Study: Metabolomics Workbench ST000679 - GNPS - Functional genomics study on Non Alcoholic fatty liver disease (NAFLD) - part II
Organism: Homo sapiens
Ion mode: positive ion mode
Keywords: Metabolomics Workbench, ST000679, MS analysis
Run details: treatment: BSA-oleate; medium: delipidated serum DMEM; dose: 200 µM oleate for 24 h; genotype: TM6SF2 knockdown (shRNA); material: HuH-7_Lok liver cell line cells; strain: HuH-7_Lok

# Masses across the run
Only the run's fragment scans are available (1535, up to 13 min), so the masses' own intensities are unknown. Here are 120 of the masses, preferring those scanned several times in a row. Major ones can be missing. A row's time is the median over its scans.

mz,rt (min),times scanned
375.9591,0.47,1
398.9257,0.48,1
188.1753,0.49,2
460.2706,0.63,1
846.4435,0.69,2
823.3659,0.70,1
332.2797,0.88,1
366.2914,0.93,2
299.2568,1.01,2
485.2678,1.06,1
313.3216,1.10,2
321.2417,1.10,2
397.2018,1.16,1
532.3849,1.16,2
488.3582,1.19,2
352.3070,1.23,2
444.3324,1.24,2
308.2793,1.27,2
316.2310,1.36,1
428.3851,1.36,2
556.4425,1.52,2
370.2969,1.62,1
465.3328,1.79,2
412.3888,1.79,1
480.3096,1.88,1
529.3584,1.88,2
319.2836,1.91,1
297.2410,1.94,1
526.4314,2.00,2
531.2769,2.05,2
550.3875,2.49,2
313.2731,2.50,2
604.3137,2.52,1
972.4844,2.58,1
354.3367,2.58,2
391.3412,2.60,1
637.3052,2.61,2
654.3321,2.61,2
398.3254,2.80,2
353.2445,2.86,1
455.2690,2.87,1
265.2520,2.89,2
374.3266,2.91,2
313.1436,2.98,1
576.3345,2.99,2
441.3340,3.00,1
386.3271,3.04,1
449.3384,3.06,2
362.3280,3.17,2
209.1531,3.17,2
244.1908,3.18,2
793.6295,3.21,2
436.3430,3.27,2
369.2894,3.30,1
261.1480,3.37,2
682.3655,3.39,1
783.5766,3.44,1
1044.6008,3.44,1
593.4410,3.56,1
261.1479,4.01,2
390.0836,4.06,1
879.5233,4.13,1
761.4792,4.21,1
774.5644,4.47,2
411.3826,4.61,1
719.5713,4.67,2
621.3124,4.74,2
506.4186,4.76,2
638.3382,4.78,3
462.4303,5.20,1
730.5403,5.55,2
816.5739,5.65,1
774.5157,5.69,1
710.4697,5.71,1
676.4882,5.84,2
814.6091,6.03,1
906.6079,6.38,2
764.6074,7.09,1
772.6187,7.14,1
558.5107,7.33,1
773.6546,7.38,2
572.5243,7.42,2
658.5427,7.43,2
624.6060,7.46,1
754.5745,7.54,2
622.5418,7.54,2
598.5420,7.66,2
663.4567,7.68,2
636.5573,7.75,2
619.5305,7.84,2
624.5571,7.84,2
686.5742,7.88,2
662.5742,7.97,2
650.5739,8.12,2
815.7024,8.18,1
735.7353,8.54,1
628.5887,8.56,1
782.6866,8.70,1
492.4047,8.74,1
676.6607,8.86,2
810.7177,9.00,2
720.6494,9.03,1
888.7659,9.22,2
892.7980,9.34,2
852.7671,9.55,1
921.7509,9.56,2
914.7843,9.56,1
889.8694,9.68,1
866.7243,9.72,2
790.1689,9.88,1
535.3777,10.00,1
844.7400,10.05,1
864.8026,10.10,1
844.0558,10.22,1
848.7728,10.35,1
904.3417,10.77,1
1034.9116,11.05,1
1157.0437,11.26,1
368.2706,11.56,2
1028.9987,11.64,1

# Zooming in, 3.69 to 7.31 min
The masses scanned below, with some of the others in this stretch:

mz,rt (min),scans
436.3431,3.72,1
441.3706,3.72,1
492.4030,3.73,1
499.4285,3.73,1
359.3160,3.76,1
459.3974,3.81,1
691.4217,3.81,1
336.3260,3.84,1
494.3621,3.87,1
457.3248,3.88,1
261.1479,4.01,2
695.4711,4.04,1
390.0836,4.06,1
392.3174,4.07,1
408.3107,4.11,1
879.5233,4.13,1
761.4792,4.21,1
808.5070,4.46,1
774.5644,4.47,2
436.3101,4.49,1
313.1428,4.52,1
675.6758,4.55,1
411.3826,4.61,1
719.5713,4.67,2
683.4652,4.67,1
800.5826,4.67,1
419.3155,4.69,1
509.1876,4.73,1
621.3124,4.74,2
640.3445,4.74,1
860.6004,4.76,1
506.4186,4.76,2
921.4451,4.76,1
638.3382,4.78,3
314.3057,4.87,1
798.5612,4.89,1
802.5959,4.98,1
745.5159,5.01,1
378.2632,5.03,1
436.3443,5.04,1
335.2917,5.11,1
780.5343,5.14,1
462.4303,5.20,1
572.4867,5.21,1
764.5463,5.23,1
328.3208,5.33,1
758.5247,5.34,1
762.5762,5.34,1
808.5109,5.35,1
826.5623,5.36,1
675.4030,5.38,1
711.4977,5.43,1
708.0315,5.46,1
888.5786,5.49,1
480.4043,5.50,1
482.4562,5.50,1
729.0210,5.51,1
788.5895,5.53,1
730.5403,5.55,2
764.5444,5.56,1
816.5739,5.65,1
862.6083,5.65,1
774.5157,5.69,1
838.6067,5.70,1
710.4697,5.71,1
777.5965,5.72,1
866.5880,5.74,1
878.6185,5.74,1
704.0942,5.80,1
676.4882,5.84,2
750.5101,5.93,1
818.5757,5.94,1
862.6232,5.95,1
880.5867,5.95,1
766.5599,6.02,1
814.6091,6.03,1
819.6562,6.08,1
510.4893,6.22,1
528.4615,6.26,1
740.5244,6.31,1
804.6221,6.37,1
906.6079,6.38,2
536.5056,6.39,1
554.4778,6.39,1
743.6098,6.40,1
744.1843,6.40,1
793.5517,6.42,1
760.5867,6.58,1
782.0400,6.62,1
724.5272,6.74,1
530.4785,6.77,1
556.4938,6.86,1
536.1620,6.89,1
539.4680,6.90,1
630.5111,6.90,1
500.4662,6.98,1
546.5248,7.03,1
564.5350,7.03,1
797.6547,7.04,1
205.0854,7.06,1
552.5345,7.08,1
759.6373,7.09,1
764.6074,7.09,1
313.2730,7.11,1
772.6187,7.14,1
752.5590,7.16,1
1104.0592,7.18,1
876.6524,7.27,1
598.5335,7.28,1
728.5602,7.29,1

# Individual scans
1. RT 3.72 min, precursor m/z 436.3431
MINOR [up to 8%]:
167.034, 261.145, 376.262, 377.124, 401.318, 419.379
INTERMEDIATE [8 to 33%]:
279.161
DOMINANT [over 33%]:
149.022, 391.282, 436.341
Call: Likely formula C26H42O4 ([M+NH4]+, ion C26H46NO4+). A better scan would help confirm this. Confidence 0.88.
Peak formulas, by exact mass: 436.341: C26H46NO4+ precursor; 391.282: C24H39O4+ (loss of C2H7N); 376.262: C23H36O4+•; 167.034: C8H7O4+

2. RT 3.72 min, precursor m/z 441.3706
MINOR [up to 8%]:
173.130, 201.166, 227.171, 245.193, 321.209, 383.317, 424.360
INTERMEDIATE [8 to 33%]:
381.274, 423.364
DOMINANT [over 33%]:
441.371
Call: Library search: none. No confident formula.

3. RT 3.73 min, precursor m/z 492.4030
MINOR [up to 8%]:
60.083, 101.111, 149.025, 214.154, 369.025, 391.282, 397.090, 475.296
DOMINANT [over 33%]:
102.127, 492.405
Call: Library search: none. Ranked ion formulas (unconfirmed): C30H54NO4+, score 0.15. Small ions: 102.127 C6H16N+.

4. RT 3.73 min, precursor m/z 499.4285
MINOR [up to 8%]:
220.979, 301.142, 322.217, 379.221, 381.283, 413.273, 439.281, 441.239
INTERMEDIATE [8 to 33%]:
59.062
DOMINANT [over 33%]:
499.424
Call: Best ion formula, uncertain: C32H55N2O2+. Another ion of the same compound would help confirm this.

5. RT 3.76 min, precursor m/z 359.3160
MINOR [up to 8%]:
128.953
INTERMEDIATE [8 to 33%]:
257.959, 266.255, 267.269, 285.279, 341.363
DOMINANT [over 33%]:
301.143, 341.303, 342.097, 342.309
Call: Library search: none. No confident formula. Mass differences fit H2O to 341.303.

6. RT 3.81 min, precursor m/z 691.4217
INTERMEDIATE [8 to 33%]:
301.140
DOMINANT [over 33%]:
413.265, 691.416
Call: Best ion formula, uncertain: C40H60NaO8+. A better scan would help confirm this. Confidence 0.88.
Peak formulas, by exact mass: 691.416: C40H60NaO8+ precursor; 413.265: C24H38NaO4+; 301.140: C16H22NaO4+

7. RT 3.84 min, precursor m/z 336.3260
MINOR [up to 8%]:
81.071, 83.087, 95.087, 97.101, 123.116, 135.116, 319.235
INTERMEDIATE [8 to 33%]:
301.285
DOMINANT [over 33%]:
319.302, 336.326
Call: Composition C22H42NO+; not identified further. A better scan would help confirm this.

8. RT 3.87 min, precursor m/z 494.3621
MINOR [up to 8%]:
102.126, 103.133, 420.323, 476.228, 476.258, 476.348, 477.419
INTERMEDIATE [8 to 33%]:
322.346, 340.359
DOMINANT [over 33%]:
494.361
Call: Composition C25H53NO6P+; not identified further. A better scan would help confirm this.

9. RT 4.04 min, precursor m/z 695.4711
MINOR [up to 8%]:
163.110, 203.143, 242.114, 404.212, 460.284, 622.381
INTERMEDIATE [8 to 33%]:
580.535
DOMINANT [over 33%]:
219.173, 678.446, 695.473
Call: Best ion formula, uncertain: C40H63N4O6+. Confidence 0.67.
Peak formulas, by exact mass: 695.473: C40H63N4O6+ precursor; 678.446: C40H60N3O6+ (loss of NH3); 622.381: C36H52N3O6+ (loss of C4H11N); 460.284: C30H38NO3+; 242.114: C10H16N3O4+; 219.173: C15H23O+

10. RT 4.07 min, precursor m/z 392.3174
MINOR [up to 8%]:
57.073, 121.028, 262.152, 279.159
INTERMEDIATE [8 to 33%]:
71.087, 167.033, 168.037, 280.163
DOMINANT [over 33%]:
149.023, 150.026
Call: Best ion formula, uncertain: C24H42NO3+. The call may need more than this one scan. Much of the strong signal is not assigned to this ion.

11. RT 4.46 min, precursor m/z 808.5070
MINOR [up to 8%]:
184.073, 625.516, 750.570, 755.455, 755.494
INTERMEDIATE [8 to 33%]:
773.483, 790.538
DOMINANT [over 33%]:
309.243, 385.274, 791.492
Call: Best ion formula, uncertain: C44H75NO10P+.
Peak formulas, by exact mass: 625.516: C41H69O4+ (loss of C3H6NO6P); 385.274: C25H37O3+; 309.243: C19H33O3+; 184.073: C5H15NO4P+

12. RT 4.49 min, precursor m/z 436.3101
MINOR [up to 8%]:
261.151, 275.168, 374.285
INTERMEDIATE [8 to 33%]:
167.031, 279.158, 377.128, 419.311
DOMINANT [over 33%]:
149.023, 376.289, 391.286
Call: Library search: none. Ranked ion formulas (unconfirmed): C22H46NO5S+, score 0.48. Mass differences fit CH3NO to 391.286, C2H4O2 to 376.289.

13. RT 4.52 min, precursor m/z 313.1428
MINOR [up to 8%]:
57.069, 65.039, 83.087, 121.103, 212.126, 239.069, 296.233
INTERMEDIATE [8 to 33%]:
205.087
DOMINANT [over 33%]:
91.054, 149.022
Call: [M+H]+ of C19H20O4; probably Benzyl butyl phthalate, CCCCOC(=O)c1ccccc1C(=O)OCc1ccccc1 or a near isomer. Confidence 0.81.
Peak formulas, by exact mass: 239.069: C15H11O3+ (loss of C4H10O); 205.087: C12H13O3+ (loss of C7H8O); 149.022: C8H5O3+ (loss of C11H16O); 91.054: C7H7+
Ranked candidates for C19H20O4 [M+H]+: 45% Benzyl butyl phthalate, CCCCOC(=O)c1ccccc1C(=O)OCc1ccccc1; 55% not listed

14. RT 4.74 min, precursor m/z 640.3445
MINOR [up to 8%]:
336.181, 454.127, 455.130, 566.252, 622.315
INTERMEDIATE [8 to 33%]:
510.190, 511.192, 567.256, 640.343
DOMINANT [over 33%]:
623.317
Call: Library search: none. No confident formula. Mass differences fit NH3 to 623.317.

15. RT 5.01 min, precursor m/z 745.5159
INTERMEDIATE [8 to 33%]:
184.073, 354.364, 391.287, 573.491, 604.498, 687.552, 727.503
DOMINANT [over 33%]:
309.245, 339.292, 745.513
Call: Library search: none. No confident formula. Mass differences fit H2O to 727.503, C2H8NO4P to 604.498.

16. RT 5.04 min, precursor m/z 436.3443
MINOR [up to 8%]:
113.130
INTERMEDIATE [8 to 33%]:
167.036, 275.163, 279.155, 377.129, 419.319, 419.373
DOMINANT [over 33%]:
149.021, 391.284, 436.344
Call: Best ion formula, uncertain: C26H46NO4+. A better scan would help confirm this.

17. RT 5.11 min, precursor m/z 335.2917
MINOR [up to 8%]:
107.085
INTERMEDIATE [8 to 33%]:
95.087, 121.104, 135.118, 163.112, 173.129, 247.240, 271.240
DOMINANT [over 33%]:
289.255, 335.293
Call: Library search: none. No confident formula. Small ions: 107.085 C8H11+.

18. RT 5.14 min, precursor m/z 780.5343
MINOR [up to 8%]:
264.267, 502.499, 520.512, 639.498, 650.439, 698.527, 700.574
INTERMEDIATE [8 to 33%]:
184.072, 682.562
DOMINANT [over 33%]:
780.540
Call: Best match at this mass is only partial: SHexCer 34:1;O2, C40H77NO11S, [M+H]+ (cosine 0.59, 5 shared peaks). No confident formula. Mass differences fit SO3 to 700.574.

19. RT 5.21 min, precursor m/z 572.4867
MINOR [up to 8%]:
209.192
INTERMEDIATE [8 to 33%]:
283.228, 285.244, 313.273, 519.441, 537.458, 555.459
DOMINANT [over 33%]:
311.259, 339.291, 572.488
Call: Best ion formula, uncertain: C33H66NO6+.
Peak formulas, by exact mass: 572.488: C33H66NO6+ precursor; 555.459: C33H63O6+ (loss of NH3); 519.441: C33H59O4+ (loss of 2 H2O + NH3); 339.291: C21H39O3+; 313.273: C19H37O3+; 311.259: C19H35O3+; 285.244: C17H33O3+

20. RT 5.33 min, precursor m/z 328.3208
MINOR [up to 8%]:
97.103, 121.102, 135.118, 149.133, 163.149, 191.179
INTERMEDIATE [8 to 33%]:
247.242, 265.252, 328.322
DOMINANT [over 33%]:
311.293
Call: Probably FA 18:1 ethyl ester, C20H38O2, as [M+NH4]+. Confidence 0.72.
Peak formulas, by exact mass: 328.322: C20H42NO2+ precursor; 311.293: C20H39O2+ (loss of NH3); 265.252: C18H33O+; 247.242: C18H31+

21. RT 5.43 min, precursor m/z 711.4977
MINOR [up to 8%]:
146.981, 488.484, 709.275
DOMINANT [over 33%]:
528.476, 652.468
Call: Best ion formula, uncertain: C42H67N2O7+. Another ion of the same compound would help confirm this. Confidence 0.71.
Peak formulas, by exact mass: 652.468: C41H64O6+•; 528.476: C35H62NO2+ (loss of C7H5NO5)

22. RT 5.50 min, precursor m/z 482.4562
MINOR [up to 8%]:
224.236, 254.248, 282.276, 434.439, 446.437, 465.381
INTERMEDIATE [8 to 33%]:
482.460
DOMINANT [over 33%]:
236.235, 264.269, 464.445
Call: A weak lead: Cer 30:1;O2, C30H59NO3, [M+H]+. Confidence 0.62.
Peak formulas, by exact mass: 482.460: C30H60NO3+ precursor; 464.445: C30H58NO2+ (loss of H2O); 446.437: C30H56NO+ (loss of 2 H2O); 264.269: C18H34N+

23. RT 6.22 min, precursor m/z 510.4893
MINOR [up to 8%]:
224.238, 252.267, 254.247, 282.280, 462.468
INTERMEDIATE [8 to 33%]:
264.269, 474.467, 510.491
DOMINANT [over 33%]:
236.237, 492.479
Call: A weak lead: Cer 32:1;O2, C32H63NO3, [M+H]+. Confidence 0.65.
Peak formulas, by exact mass: 510.491: C32H64NO3+ precursor; 492.479: C32H62NO2+ (loss of H2O); 474.467: C32H60NO+ (loss of 2 H2O); 264.269: C18H34N+; 254.247: C16H32NO+; 236.237: C16H30N+; 224.238: C15H30N+

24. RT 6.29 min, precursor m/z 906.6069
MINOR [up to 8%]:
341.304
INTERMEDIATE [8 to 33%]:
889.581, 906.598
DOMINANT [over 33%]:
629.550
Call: A weak lead: PI 38:3, C47H85O13P, [M+NH4]+. Confidence 0.50.
Peak formulas, by exact mass: 906.598: C47H89NO13P+ precursor; 889.581: C47H86O13P+ (loss of NH3); 629.550: C41H73O4+

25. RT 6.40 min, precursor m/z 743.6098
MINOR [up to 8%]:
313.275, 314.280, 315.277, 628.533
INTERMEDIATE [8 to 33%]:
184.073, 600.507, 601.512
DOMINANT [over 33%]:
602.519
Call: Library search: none. Ranked ion formulas (unconfirmed): C42H84N2O6P+, score 0.12.

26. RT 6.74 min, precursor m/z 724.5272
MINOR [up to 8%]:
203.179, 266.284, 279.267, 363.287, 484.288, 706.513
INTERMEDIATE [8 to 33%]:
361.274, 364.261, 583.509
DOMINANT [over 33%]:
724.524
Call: A weak lead: PE O-36:5, C41H74NO7P, [M+H]+. Confidence 0.59.
Peak formulas, by exact mass: 724.524: C41H75NO7P+ precursor; 706.513: C41H73NO6P+ (loss of H2O); 583.509: C39H67O3+ (loss of C2H8NO4P); 363.287: C23H39O3+; 361.274: C23H37O3+; 279.267: C19H35O+; 266.284: C18H36N+; 203.179: C15H23+

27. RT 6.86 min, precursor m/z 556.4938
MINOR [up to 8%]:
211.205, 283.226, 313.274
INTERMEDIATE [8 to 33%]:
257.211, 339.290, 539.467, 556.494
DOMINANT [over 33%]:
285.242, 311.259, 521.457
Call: Fragments are those of a diacylglycerol. Mass fits DG 30:1, C33H62O5, as [M+NH4]+.
Peak formulas, by exact mass: 556.494: C33H66NO5+ precursor; 539.467: C33H63O5+ (loss of NH3); 521.457: C33H61O4+ (loss of H2O + NH3); 339.290: C21H39O3+; 313.274: C19H37O3+; 311.259: C19H35O3+; 285.242: C17H33O3+; 283.226: C17H31O3+; 257.211: C15H29O3+

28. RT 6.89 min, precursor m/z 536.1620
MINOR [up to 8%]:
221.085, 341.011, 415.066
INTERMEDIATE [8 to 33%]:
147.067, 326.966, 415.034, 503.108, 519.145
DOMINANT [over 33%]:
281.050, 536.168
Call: Likely siloxane background ion. Confidence 0.95.

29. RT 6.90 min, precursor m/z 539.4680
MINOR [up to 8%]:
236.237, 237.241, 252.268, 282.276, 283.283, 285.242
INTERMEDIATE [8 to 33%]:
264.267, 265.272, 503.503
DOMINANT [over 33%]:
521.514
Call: Appears at about the same time as scan 27, and the two masses fit one molecule, C33H62O5, as [M+NH4]+ there and [M+H]+ here. That would make the ion C33H63O5+.

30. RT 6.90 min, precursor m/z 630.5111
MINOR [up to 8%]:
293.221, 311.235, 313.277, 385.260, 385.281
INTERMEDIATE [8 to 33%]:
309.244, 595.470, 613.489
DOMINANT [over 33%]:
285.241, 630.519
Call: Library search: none. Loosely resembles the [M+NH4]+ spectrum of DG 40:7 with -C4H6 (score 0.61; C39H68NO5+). No confident formula.

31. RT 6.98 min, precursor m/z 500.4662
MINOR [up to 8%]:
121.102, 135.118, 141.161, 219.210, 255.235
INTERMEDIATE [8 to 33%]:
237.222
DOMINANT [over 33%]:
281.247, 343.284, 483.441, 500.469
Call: Best ion formula, uncertain: C30H62NO4+.

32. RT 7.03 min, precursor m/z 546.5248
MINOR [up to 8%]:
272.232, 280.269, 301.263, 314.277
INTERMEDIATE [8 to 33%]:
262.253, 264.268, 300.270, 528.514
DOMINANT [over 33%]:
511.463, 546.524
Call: Composition C36H68NO2+; not identified further.

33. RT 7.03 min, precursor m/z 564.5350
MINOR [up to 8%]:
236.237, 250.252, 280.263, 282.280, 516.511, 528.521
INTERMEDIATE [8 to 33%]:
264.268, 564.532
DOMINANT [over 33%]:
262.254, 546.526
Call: A weak lead: Cer 36:2;O2, C36H69NO3, [M+H]+. Confidence 0.58.
Peak formulas, by exact mass: 564.532: C36H70NO3+ precursor; 546.526: C36H68NO2+ (loss of H2O); 280.263: C18H34NO+; 264.268: C18H34N+; 262.254: C18H32N+

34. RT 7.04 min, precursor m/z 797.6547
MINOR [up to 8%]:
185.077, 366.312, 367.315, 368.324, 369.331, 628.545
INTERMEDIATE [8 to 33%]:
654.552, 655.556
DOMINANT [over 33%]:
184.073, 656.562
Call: Probably SM 41:3;O2, C46H89N2O6P, as [M+H]+. Confidence 0.90.
Peak formulas, by exact mass: 184.073: C5H15NO4P+

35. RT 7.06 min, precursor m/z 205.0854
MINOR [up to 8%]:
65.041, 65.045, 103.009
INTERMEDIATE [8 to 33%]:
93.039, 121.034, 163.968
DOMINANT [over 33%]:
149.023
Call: Best ion formula, uncertain: C12H13O3+. A better scan would help confirm this. Confidence 0.87.
Peak formulas, by exact mass: 149.023: C8H5O3+ (loss of C4H8)

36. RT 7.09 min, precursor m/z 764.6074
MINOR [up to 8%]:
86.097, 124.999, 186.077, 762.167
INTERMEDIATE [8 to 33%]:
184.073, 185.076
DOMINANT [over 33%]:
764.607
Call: Probably PC 34:0, C42H84NO8P, as [M+H]+. The selected precursor is its M+2 isotope peak. Confidence 0.73.

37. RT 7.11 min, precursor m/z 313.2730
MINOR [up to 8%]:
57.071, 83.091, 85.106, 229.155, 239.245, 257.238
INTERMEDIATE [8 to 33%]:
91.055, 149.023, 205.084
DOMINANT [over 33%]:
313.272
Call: Best ion formula, uncertain: C19H37O3+. Possibly formed in the source.

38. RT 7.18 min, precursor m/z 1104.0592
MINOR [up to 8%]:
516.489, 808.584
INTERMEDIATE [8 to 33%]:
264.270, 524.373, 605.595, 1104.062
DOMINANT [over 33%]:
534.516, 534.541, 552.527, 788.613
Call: Best ion formula, uncertain: C70H139N2O6+. A better scan would help confirm this. Much of the strong signal is not assigned to this ion.

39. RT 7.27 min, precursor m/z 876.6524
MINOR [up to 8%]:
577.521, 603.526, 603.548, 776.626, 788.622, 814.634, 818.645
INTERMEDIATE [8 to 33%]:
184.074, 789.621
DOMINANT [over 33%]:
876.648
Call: Best ion formula, uncertain: C51H91NO8P+.

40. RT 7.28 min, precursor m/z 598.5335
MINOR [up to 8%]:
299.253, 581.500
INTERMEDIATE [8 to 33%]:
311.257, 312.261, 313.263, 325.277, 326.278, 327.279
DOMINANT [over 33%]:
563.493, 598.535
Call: Best ion formula, uncertain: C36H70NO5+. The selected precursor is its M+2 isotope peak. Confidence 0.77.

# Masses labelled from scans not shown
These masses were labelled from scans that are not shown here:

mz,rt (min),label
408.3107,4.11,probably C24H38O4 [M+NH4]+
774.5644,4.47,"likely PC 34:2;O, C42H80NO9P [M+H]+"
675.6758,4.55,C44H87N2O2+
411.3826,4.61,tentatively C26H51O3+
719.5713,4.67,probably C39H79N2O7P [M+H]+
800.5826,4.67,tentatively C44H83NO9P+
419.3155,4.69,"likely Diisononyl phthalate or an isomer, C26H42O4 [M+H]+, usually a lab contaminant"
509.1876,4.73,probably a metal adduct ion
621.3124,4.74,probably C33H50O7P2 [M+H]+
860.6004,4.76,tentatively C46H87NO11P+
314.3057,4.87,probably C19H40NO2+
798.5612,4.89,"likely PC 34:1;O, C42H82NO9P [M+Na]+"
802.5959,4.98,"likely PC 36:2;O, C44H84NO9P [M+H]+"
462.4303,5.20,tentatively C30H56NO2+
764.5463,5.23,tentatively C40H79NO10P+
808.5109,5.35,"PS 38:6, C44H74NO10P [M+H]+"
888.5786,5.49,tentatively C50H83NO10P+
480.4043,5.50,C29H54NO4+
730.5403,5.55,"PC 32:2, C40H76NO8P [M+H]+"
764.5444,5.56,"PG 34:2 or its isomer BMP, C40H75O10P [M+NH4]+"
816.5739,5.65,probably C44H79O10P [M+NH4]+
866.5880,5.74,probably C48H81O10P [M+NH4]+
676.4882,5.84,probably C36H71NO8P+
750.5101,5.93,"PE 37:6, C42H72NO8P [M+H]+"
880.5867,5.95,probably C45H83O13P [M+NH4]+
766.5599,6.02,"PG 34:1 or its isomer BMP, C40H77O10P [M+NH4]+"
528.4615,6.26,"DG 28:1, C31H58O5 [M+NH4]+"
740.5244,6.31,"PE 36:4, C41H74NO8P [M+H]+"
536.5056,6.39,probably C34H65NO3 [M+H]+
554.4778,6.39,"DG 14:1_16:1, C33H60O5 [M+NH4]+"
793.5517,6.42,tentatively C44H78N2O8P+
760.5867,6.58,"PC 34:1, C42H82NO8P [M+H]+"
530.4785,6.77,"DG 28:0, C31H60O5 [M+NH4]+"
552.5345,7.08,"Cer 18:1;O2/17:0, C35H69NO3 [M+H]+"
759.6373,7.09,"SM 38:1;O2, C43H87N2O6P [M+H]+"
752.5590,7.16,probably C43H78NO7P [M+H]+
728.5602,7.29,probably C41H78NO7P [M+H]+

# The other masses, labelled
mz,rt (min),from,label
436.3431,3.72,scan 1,probably C26H42O4 [M+NH4]+
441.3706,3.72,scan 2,unknown
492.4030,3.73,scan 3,unknown
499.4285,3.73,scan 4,tentatively C32H55N2O2+
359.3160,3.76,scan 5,unknown
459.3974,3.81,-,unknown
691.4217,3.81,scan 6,tentatively C40H60NaO8+
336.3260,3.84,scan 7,probably C22H42NO+
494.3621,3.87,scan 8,probably C25H53NO6P+
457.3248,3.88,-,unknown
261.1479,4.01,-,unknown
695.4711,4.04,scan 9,tentatively C40H63N4O6+
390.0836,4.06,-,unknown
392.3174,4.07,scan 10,tentatively C24H42NO3+ (the spectrum may be mixed)
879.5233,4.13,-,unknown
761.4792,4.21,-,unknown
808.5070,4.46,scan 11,tentatively C44H75NO10P+
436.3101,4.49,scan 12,unknown
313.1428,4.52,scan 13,"likely Benzyl butyl phthalate or an isomer, C19H20O4 [M+H]+, usually a lab contaminant"
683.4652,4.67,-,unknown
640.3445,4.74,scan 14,unknown
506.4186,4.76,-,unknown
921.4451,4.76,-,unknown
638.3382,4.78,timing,probably [M+NH4]+ of the molecule that gives 621.3124 (C33H50O7P2)
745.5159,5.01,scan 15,unknown
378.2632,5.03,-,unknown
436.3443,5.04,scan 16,tentatively C26H46NO4+
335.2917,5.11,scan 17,unknown
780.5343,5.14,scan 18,unknown
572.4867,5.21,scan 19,tentatively C33H66NO6+
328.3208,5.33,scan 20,"likely FA 18:1 ethyl ester, C20H38O2 [M+NH4]+"
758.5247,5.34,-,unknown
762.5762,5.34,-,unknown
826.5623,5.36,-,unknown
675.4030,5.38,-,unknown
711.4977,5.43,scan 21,tentatively C42H67N2O7+
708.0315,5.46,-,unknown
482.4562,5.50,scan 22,"tentatively Cer 30:1;O2, C30H59NO3 [M+H]+"
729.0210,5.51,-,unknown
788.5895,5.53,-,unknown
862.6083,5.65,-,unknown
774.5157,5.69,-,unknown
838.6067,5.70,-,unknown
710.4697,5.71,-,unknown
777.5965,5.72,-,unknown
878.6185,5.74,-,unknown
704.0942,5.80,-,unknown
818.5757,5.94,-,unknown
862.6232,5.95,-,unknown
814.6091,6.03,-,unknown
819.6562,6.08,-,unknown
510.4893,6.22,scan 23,"tentatively Cer 32:1;O2, C32H63NO3 [M+H]+"
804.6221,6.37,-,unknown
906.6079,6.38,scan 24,"tentatively PI 38:3, C47H85O13P [M+NH4]+"
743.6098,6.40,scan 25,unknown
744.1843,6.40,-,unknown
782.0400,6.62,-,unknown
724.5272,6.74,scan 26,"tentatively PE O-36:5, C41H74NO7P [M+H]+"
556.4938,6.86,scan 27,"DG 30:1, C33H62O5 [M+NH4]+"
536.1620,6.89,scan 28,probably a siloxane background ion
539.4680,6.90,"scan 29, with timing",probably [M+H]+ of the molecule that gives 556.4938 (DG 30:1)
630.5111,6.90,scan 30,unknown
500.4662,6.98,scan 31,tentatively C30H62NO4+
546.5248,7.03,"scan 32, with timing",probably [M+H-H2O]+ of the molecule that gives 564.5350 (tentatively Cer 36:2;O2)
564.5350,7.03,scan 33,"tentatively Cer 36:2;O2, C36H69NO3 [M+H]+"
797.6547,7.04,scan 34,"likely SM 41:3;O2, C46H89N2O6P [M+H]+"
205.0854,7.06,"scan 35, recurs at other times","tentatively C12H13O3+ (perhaps background, or a peak's tail)"
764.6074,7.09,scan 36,perhaps an isotope peak of C42H85NO8P+
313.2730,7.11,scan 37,tentatively C19H37O3+
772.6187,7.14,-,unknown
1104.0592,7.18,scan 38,tentatively C70H139N2O6+ (the spectrum may be mixed)
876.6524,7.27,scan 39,tentatively C51H91NO8P+
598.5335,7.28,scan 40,perhaps an isotope peak of C36H70NO5+

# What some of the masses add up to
- At 4.74 min, 2 masses probably come from one molecule, C33H50O7P2: 621.3124 [M+H]+ and 638.3382 [M+NH4]+.
- At 6.86 min, 2 masses probably come from one molecule, DG 30:1 (C33H62O5): 556.4938 [M+NH4]+ and 539.4680 [M+H]+.
- At 7.03 min, 2 masses probably come from one molecule, tentatively Cer 36:2;O2 (C36H69NO3): 564.5350 [M+H]+ and 546.5248 [M+H-H2O]+.